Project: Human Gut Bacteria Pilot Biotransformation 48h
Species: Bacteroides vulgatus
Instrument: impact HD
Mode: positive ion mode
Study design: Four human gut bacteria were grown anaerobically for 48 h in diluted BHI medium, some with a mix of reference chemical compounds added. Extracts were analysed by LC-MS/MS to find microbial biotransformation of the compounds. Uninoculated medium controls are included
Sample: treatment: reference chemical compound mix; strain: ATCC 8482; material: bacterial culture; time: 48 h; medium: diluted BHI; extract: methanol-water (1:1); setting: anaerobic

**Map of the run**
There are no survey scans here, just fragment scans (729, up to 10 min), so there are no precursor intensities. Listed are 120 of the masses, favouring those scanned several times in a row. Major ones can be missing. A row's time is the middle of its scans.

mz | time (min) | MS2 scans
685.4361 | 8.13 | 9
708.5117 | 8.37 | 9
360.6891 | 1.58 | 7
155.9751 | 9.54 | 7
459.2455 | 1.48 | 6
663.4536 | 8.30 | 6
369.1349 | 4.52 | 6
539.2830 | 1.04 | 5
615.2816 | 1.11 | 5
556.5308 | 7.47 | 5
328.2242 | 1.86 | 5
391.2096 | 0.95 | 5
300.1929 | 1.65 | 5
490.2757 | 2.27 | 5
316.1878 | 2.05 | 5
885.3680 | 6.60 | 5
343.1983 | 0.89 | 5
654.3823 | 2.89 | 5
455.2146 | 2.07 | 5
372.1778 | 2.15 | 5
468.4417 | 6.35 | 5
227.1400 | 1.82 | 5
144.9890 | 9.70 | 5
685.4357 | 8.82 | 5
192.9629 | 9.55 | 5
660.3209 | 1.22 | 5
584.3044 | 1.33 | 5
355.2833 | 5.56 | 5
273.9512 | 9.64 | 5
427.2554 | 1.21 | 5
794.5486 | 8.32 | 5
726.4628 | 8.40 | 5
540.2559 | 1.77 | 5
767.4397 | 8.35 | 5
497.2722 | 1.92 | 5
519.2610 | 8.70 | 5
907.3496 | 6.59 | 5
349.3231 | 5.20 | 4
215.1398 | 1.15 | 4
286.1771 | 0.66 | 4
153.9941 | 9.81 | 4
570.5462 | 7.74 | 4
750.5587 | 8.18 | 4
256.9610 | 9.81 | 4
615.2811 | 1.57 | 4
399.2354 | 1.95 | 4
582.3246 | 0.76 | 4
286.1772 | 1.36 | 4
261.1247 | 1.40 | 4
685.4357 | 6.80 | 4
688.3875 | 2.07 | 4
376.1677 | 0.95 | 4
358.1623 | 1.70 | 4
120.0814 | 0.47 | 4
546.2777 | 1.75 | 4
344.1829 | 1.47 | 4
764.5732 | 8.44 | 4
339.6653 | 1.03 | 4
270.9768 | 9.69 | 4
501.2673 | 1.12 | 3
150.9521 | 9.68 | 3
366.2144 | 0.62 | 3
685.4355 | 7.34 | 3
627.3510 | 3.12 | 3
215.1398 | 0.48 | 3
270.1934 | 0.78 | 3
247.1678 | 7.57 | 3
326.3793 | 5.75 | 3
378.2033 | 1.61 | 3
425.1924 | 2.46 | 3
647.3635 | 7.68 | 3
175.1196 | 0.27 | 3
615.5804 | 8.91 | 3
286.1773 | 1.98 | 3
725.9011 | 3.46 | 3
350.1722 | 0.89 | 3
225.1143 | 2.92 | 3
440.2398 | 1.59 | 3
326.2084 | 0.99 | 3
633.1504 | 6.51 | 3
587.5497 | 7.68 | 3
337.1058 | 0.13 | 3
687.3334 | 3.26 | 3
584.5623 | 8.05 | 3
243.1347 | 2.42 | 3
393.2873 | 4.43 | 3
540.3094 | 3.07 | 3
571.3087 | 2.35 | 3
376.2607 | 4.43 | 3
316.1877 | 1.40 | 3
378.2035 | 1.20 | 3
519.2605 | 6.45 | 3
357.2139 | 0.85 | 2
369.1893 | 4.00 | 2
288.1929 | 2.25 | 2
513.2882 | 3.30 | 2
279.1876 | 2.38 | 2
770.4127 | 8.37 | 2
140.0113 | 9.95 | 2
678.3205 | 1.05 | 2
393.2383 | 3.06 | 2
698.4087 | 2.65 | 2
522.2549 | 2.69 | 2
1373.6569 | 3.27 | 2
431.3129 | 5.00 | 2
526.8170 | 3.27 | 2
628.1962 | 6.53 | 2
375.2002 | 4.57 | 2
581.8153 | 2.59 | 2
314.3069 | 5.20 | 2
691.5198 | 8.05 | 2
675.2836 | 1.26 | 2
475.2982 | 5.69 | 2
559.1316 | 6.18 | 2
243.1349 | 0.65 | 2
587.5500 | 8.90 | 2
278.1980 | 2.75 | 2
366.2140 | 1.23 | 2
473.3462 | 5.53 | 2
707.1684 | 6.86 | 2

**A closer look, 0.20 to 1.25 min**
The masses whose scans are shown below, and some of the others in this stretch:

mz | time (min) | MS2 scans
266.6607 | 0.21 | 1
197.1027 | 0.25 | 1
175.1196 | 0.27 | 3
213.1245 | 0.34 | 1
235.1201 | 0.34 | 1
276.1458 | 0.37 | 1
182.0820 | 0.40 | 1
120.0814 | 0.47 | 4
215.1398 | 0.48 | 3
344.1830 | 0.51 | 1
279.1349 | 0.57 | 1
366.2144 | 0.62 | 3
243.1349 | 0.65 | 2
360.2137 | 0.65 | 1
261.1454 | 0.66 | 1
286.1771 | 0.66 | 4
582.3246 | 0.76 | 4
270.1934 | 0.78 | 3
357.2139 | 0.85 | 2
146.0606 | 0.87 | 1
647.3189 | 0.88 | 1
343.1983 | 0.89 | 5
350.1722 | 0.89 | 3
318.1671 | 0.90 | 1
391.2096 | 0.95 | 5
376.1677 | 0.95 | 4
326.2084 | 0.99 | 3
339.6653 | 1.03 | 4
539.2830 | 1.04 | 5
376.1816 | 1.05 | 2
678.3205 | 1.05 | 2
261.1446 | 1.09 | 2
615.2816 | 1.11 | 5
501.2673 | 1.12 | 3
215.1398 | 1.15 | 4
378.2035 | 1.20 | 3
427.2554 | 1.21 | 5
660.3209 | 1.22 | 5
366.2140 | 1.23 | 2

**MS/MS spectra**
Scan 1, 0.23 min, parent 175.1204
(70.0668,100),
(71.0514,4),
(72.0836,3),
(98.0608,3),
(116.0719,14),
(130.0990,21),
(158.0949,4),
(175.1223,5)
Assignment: Tentative composition C6H15N4O2+. A better scan would help confirm this. Much of the strong signal is not assigned to this ion.

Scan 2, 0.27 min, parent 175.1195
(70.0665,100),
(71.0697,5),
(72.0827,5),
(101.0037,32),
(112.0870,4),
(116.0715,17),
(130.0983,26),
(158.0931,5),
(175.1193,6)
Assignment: [M+H]+ of C6H14N4O2, probably Arginine, NC(N)=NCCCC(N)C(=O)O.
Ranked candidates for C6H14N4O2 [M+H]+: Arginine, NC(N)=NCCCC(N)C(=O)O: 83%; not listed: 17%
Peaks: 175.1193 C6H15N4O2+ (precursor); 158.0931 C6H12N3O2+; 130.0983 C5H12N3O+; 116.0715 C5H10NO2+ (piece *CCCC(N)C(=O)O); 70.0665 C4H8N+

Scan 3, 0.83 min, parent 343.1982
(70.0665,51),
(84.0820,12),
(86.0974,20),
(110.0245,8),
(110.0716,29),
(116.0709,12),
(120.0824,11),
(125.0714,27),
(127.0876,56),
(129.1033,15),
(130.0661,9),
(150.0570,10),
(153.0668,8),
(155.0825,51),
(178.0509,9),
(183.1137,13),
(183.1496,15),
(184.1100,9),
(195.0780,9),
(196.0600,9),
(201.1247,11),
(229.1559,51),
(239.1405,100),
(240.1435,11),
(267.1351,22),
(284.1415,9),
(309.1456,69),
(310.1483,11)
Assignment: C15H27N4O5+; most likely C15H26N4O5 as [M+H]+. No structure assigned.
Peaks: 267.1351 C13H19N2O4+; 239.1405 C12H19N2O3+; 229.1559 C11H21N2O3+; 201.1247 C9H17N2O3+; 195.0780 C9H11N2O3+; 184.1100 C8H14N3O2+; 183.1496 C10H19N2O+; 183.1137 C9H15N2O2+; 178.0509 C9H8NO3+; 155.0825 C7H11N2O2+; 153.0668 C7H9N2O2+; 130.0661 C9H8N+; 129.1033 C6H13N2O+; 127.0876 C6H11N2O+; 125.0714 C6H9N2O+; 120.0824 C8H10N+; 116.0709 C5H10NO2+; 110.0716 C5H8N3+; 110.0245 C5H4NO2+; 86.0974 C5H12N+; 84.0820 C5H10N+; 70.0665 C4H8N+

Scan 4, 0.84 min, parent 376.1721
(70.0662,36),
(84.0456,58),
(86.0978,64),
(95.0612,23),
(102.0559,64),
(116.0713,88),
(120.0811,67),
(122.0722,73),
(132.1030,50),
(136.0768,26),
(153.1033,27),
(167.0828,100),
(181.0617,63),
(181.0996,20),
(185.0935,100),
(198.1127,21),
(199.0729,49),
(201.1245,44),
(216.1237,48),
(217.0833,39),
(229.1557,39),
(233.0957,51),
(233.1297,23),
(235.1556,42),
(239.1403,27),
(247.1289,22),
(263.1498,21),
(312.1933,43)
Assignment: Tentative composition C15H26N3O8+. A better scan would help confirm this.
Ranked candidates for C15H25N3O8 [M+H]+: Glu-Asp-Leu, CC(C)CC(NC(=O)C(CC(=O)O)NC(=O)C(N)CCC(=O)O)C(=O)O: 12%; Glu-Asp-Ile, CCC(C)C(NC(=O)C(CC(=O)O)NC(=O)C(N)CCC(=O)O)C(=O)O: 5%; not listed: 83%
Peaks: 263.1498 C12H23O6+; 239.1403 C12H19N2O3+; 235.1556 C11H23O5+; 233.1297 C13H17N2O2+; 229.1557 C11H21N2O3+; 217.0833 C8H13N2O5+; 216.1237 C10H18NO4+; 201.1245 C9H17N2O3+; 199.0729 C8H11N2O4+; 198.1127 C10H16NO3+; 185.0935 C8H13N2O3+; 181.0617 C8H9N2O3+; 167.0828 C8H11N2O2+; 153.1033 C8H13N2O+; 136.0768 C8H10NO+; 132.1030 C6H14NO2+; 122.0722 C6H8N3+; 120.0811 C8H10N+; 116.0713 C5H10NO2+; 102.0559 C4H8NO2+; 95.0612 C5H7N2+; 86.0978 C5H12N+; 84.0456 C4H6NO+; 70.0662 C4H8N+

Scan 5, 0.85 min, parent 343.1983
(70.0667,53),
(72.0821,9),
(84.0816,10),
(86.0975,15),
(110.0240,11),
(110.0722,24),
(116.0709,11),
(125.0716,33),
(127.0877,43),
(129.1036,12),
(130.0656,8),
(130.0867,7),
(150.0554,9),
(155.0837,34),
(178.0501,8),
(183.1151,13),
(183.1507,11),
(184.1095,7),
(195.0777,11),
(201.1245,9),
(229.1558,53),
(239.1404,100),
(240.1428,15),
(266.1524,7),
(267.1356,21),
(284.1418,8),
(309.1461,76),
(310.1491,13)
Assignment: C15H27N4O5+; most likely C15H26N4O5 as [M+H]+. No structure assigned.
Peaks: 267.1356 C13H19N2O4+; 266.1524 C13H20N3O3+; 239.1404 C12H19N2O3+; 229.1558 C11H21N2O3+; 201.1245 C9H17N2O3+; 195.0777 C9H11N2O3+; 184.1095 C8H14N3O2+; 183.1507 C10H19N2O+; 178.0501 C9H8NO3+; 150.0554 C8H8NO2+; 130.0867 C6H12NO2+; 130.0656 C9H8N+; 129.1036 C6H13N2O+; 127.0877 C6H11N2O+; 125.0716 C6H9N2O+; 116.0709 C5H10NO2+; 110.0722 C5H8N3+; 110.0240 C5H4NO2+; 86.0975 C5H12N+; 84.0816 C5H10N+; 72.0821 C4H10N+

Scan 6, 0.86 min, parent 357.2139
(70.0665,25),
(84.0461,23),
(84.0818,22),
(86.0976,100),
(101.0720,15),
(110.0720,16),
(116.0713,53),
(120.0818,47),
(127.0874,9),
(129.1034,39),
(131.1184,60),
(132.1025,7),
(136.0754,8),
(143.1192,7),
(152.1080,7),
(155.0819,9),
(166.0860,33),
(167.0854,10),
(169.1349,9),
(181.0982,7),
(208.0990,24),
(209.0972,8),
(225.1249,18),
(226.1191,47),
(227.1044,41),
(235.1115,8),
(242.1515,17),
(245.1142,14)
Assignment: [M+H]+ of C16H28N4O5; a weak lead is Ile-Gln-Pro, CCC(C)C(N)C(=O)NC(CCC(N)=O)C(=O)N1CCCC1C(=O)O or something close to it. Likely class: Carboxylic acids and derivatives.
Peaks: 245.1142 C10H17N2O5+; 242.1515 C11H20N3O3+; 227.1044 C10H15N2O4+; 226.1191 C10H16N3O3+; 225.1249 C11H17N2O3+; 208.0990 C11H14NO3+; 181.0982 C9H13N2O2+; 169.1349 C9H17N2O+; 166.0860 C7H10N4O+•; 155.0819 C7H11N2O2+; 152.1080 C9H14NO+; 143.1192 C7H15N2O+; 132.1025 C6H14NO2+; 131.1184 C6H15N2O+; 129.1034 C6H13N2O+; 127.0874 C6H11N2O+; 120.0818 C8H10N+; 116.0713 C5H10NO2+; 110.0720 C5H8N3+; 101.0720 C4H9N2O+; 86.0976 C5H12N+; 84.0818 C5H10N+; 70.0665 C4H8N+

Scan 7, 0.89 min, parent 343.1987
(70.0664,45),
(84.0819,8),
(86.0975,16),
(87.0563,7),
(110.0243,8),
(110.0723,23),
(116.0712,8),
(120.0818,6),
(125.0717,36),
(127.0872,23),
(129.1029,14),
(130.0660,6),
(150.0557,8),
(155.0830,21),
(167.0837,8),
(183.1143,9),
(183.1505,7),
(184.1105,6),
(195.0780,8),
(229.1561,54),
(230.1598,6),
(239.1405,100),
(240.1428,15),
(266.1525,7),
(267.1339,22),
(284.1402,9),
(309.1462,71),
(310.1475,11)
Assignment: C15H27N4O5+; most likely C15H26N4O5 as [M+H]+. No structure assigned.
Peaks: 266.1525 C13H20N3O3+; 239.1405 C12H19N2O3+; 229.1561 C11H21N2O3+; 195.0780 C9H11N2O3+; 183.1505 C10H19N2O+; 183.1143 C9H15N2O2+; 155.0830 C7H11N2O2+; 150.0557 C8H8NO2+; 130.0660 C9H8N+; 129.1029 C6H13N2O+; 127.0872 C6H11N2O+; 125.0717 C6H9N2O+; 120.0818 C8H10N+; 116.0712 C5H10NO2+; 110.0723 C5H8N3+; 110.0243 C5H4NO2+; 87.0563 C3H7N2O+; 86.0975 C5H12N+; 84.0819 C5H10N+; 70.0664 C4H8N+

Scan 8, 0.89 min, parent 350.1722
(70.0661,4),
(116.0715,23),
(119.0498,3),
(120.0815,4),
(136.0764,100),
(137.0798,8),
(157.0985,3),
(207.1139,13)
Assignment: [M+H]+ of C17H23N3O5; a weak lead is Ala-Tyr-Pro, CC(N)C(=O)NC(Cc1ccc(O)cc1)C(=O)N1CCCC1C(=O)O or something close to it. Likely class: Carboxylic acids and derivatives.
Ranked candidates for C17H23N3O5 [M+H]+: Ala-Tyr-Pro, CC(N)C(=O)NC(Cc1ccc(O)cc1)C(=O)N1CCCC1C(=O)O: 27%; Tyr-Ala-Pro, CC(NC(=O)C(N)Cc1ccc(O)cc1)C(=O)N1CCCC1C(=O)O: 14%; not listed: 59%
Peaks: 207.1139 C11H15N2O2+; 136.0764 C8H10NO+; 116.0715 C5H10NO2+; 70.0661 C4H8N+

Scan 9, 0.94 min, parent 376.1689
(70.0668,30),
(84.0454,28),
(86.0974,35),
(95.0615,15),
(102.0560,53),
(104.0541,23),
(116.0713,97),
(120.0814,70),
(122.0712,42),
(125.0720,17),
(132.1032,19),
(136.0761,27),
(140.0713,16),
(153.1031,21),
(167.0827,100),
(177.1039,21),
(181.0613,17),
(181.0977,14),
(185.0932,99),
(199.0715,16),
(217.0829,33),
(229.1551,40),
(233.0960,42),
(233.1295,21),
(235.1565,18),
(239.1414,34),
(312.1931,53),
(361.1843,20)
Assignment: By mass alone: 167.0827 C8H11N2O2+, 153.1031 C8H13N2O+, 140.0713 C7H10NO2+, 132.1032 C6H14NO2+, 125.0720 C6H9N2O+, 120.0814 C8H10N+, 116.0713 C5H10NO2+, 102.0560 C4H8NO2+, 95.0615 C5H7N2+, 86.0974 C5H12N+, 84.0454 C4H6NO+. Formula: undetermined. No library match.

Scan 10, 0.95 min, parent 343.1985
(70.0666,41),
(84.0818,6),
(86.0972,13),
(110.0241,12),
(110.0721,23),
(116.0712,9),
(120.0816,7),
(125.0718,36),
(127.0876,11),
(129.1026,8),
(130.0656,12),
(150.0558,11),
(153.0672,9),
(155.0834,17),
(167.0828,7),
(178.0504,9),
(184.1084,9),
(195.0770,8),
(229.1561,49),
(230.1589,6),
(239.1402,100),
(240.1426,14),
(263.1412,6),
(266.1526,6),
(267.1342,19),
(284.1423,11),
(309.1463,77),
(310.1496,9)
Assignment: C15H27N4O5+; most likely C15H26N4O5 as [M+H]+. No structure assigned.
Peaks: 263.1412 C14H19N2O3+; 239.1402 C12H19N2O3+; 229.1561 C11H21N2O3+; 195.0770 C9H11N2O3+; 184.1084 C8H14N3O2+; 178.0504 C9H8NO3+; 167.0828 C8H11N2O2+; 155.0834 C7H11N2O2+; 153.0672 C7H9N2O2+; 150.0558 C8H8NO2+; 130.0656 C9H8N+; 129.1026 C6H13N2O+; 127.0876 C6H11N2O+; 125.0718 C6H9N2O+; 120.0816 C8H10N+; 116.0712 C5H10NO2+; 110.0721 C5H8N3+; 110.0241 C5H4NO2+; 86.0972 C5H12N+; 84.0818 C5H10N+

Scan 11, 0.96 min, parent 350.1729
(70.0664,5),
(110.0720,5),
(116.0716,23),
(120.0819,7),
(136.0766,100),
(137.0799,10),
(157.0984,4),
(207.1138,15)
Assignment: [M+H]+ of C17H23N3O5; a weak lead is Ala-Tyr-Pro, CC(N)C(=O)NC(Cc1ccc(O)cc1)C(=O)N1CCCC1C(=O)O or something close to it. Likely class: Carboxylic acids and derivatives.
Ranked candidates for C17H23N3O5 [M+H]+: Ala-Tyr-Pro, CC(N)C(=O)NC(Cc1ccc(O)cc1)C(=O)N1CCCC1C(=O)O: 27%; Tyr-Ala-Pro, CC(NC(=O)C(N)Cc1ccc(O)cc1)C(=O)N1CCCC1C(=O)O: 14%; not listed: 59%
Peaks: 207.1138 C11H15N2O2+; 136.0766 C8H10NO+; 120.0819 C8H10N+; 116.0716 C5H10NO2+; 110.0720 C5H8N3+; 70.0664 C4H8N+

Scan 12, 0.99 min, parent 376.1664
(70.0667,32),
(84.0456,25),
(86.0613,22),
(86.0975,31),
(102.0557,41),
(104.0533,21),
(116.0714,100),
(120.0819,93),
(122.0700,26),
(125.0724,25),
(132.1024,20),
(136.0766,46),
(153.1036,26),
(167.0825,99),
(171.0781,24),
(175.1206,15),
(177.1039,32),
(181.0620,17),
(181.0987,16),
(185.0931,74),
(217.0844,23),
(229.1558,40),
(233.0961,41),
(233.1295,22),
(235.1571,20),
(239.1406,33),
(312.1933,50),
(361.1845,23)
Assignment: By mass alone: 167.0825 C8H11N2O2+, 153.1036 C8H13N2O+, 136.0766 C8H10NO+, 125.0724 C6H9N2O+, 120.0819 C8H10N+, 116.0714 C5H10NO2+, 102.0557 C4H8NO2+, 86.0975 C5H12N+, 84.0456 C4H6NO+. Ranked ion formulas (unconfirmed): C22H22N3O3+, score 0.49. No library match.

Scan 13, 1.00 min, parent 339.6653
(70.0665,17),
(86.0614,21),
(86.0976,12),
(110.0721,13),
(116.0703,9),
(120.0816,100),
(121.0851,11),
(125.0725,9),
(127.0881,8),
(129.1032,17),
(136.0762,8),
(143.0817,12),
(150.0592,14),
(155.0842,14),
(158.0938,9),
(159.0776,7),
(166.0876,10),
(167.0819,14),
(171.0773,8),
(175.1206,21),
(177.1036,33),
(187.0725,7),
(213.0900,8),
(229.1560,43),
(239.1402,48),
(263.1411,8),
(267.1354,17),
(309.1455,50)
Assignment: By mass alone: 129.1032 C6H13N2O+, 127.0881 C6H11N2O+, 120.0816 C8H10N+, 110.0721 C5H8N3+, 86.0976 C5H12N+. Formula: undetermined. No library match.

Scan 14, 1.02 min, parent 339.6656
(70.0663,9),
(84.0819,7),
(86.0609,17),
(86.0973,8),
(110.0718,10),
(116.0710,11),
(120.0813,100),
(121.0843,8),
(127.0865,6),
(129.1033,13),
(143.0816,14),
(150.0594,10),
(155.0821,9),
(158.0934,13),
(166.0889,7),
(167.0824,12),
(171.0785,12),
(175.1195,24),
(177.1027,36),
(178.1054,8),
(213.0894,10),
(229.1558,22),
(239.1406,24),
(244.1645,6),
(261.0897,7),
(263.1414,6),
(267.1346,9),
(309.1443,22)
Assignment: By mass alone: 129.1033 C6H13N2O+, 120.0813 C8H10N+, 116.0710 C5H10NO2+, 110.0718 C5H8N3+, 86.0973 C5H12N+, 86.0609 C4H8NO+, 84.0819 C5H10N+. Formula: undetermined. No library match.

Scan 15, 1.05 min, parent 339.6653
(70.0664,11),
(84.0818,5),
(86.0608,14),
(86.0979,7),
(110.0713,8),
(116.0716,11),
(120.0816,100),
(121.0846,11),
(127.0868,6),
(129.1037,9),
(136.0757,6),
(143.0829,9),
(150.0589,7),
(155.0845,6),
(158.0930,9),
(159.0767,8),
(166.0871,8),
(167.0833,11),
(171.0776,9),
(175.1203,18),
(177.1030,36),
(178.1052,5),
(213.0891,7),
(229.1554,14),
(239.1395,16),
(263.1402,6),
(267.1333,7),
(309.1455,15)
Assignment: By mass alone: 129.1037 C6H13N2O+, 120.0816 C8H10N+, 116.0716 C5H10NO2+, 110.0713 C5H8N3+, 86.0608 C4H8NO+, 84.0818 C5H10N+. Formula: undetermined. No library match.

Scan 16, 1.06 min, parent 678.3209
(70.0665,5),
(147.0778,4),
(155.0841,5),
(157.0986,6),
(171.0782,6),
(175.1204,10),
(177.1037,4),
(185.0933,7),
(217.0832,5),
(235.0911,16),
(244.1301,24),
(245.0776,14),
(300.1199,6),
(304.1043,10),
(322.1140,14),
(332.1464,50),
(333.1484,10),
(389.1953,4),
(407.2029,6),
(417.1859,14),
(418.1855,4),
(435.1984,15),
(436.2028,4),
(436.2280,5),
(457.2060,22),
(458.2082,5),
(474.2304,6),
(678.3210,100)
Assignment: By mass alone: 157.0986 C7H13N2O2+, 147.0778 C5H11N2O3+. Formula: undetermined. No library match.

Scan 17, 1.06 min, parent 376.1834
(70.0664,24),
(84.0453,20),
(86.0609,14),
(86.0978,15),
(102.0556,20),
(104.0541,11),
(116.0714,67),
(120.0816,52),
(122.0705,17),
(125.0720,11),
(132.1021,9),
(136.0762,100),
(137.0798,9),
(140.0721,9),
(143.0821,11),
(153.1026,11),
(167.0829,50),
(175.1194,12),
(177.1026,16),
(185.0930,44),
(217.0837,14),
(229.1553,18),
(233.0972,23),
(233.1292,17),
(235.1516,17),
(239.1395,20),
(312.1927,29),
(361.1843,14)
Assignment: By mass alone: 167.0829 C8H11N2O2+, 143.0821 C6H11N2O2+, 140.0721 C7H10NO2+, 125.0720 C6H9N2O+, 120.0816 C8H10N+, 116.0714 C5H10NO2+, 102.0556 C4H8NO2+, 86.0609 C4H8NO+, 84.0453 C4H6NO+. Formula: undetermined. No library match.

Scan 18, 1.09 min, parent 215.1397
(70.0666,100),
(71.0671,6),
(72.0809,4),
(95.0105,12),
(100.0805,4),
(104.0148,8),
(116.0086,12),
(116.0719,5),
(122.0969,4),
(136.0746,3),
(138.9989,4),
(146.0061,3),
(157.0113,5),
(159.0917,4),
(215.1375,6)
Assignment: C10H19N2O3+; most likely C10H18N2O3 as [M+H]+. No structure assigned.

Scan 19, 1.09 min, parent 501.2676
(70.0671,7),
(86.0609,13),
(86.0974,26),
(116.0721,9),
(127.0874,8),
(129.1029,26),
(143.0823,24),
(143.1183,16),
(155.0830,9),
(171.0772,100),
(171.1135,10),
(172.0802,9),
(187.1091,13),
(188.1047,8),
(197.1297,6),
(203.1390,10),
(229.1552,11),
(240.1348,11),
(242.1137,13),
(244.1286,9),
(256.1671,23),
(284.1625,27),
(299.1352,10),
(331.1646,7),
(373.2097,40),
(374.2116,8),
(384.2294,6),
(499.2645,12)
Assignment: C21H37N6O8+; most likely C21H36N6O8 as [M+H]+. No structure assigned.
Ranked candidates for C21H36N6O8 [M+H]+: CCC(C)C(NC(=O)CNC(=O)C1CC(O)CN1C(=O)C(C)NC(=O)CN)C(=O)NC(C)C(=O)O (in silico): 11%; not listed: 89%
Peaks: 373.2097 C16H29N4O6+; 284.1625 C13H22N3O4+; 256.1671 C12H22N3O3+; 242.1137 C8H14N6O3+•; 240.1348 C11H18N3O3+; 229.1552 C11H21N2O3+; 197.1297 C10H17N2O2+; 188.1047 C7H14N3O3+; 187.1091 C8H15N2O3+; 171.1135 C8H15N2O2+; 171.0772 C7H11N2O3+; 155.0830 C7H11N2O2+; 143.1183 C7H15N2O+; 143.0823 C6H11N2O2+; 129.1029 C6H13N2O+; 127.0874 C6H11N2O+; 116.0721 C5H10NO2+; 86.0974 C5H12N+; 86.0609 C4H8NO+

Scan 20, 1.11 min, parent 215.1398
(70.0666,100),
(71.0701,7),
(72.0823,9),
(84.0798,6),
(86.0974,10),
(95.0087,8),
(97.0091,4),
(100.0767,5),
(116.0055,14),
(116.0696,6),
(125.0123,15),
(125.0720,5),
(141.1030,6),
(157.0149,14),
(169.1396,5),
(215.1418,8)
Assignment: C10H19N2O3+; most likely C10H18N2O3 as [M+H]+. No structure assigned.

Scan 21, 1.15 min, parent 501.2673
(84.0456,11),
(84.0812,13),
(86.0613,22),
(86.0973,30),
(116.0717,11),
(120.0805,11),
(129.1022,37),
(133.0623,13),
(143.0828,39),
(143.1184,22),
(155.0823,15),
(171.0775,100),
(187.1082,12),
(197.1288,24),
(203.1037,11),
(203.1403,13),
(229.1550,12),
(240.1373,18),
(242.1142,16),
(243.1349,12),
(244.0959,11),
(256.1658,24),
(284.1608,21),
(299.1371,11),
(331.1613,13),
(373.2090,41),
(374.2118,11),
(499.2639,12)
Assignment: C21H37N6O8+; most likely C21H36N6O8 as [M+H]+. No structure assigned.
Peaks: 373.2090 C16H29N4O6+; 299.1371 C12H19N4O5+; 256.1658 C10H20N6O2+•; 243.1349 C11H19N2O4+; 242.1142 C10H16N3O4+; 203.1403 C9H19N2O3+; 203.1037 C8H15N2O4+; 197.1288 C10H17N2O2+; 187.1082 C8H15N2O3+; 171.0775 C7H11N2O3+; 155.0823 C7H11N2O2+; 143.1184 C7H15N2O+; 143.0828 C6H11N2O2+; 133.0623 C4H9N2O3+; 129.1022 C6H13N2O+; 120.0805 C8H10N+; 116.0717 C5H10NO2+; 86.0973 C5H12N+; 86.0613 C4H8NO+; 84.0812 C5H10N+; 84.0456 C4H6NO+

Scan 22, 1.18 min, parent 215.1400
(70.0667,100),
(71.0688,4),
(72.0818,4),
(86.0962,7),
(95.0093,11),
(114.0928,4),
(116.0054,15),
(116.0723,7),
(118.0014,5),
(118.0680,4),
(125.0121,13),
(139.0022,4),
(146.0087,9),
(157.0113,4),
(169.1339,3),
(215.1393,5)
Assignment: C10H19N2O3+; most likely C10H18N2O3 as [M+H]+. No structure assigned. Much of the strong signal is not assigned to this ion.

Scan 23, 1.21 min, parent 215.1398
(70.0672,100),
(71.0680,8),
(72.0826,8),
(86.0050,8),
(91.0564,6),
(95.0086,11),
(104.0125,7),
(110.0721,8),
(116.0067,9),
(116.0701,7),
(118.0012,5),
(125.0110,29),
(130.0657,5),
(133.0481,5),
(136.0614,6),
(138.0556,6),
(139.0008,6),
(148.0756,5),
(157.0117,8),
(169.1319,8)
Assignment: C10H19N2O3+; most likely C10H18N2O3 as [M+H]+. No structure assigned. Much of the strong signal is not assigned to this ion.

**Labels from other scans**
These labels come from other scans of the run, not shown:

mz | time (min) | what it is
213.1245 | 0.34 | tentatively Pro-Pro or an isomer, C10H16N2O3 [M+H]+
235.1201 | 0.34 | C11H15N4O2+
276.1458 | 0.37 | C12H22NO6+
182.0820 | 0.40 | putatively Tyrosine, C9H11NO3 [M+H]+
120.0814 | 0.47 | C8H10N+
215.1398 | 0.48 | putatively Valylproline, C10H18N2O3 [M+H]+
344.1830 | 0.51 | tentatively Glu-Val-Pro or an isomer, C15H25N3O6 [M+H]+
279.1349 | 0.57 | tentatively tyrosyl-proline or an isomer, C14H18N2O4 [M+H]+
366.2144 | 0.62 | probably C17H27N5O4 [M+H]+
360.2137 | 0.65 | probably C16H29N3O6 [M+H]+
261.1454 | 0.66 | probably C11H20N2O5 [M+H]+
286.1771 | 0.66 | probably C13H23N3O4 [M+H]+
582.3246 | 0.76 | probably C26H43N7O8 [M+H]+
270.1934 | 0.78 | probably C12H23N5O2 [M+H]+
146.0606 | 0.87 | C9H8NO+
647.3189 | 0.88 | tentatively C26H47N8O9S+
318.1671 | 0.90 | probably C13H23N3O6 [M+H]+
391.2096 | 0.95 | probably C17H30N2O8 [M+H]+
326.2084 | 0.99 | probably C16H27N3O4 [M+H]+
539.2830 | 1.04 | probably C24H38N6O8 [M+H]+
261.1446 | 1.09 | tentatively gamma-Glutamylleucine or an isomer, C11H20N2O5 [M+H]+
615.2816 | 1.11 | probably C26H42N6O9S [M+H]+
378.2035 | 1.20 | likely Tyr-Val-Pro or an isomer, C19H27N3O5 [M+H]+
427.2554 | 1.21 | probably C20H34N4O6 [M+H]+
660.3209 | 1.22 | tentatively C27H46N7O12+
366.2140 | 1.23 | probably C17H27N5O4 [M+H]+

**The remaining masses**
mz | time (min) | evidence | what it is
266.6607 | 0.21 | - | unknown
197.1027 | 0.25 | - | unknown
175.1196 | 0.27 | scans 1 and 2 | likely Arginine, C6H14N4O2 [M+H]+
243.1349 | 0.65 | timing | probably [M+H-H2O]+ of the molecule that gives 261.1454 (C11H20N2O5)
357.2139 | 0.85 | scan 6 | tentatively Ile-Gln-Pro or an isomer, C16H28N4O5 [M+H]+
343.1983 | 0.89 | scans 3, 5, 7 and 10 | probably C15H26N4O5 [M+H]+
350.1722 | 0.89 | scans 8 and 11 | tentatively Ala-Tyr-Pro or an isomer, C17H23N3O5 [M+H]+
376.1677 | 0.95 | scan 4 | tentatively C15H26N3O8+
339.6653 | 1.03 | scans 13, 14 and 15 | unknown
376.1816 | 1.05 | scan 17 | unknown
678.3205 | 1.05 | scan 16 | unknown
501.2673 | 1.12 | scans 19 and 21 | probably C21H36N6O8 [M+H]+
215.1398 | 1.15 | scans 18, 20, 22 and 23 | probably C10H18N2O3 [M+H]+

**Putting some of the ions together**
- At 0.66 min, 2 masses probably come from one molecule, C11H20N2O5: 261.1454 [M+H]+ and 243.1349 [M+H-H2O]+.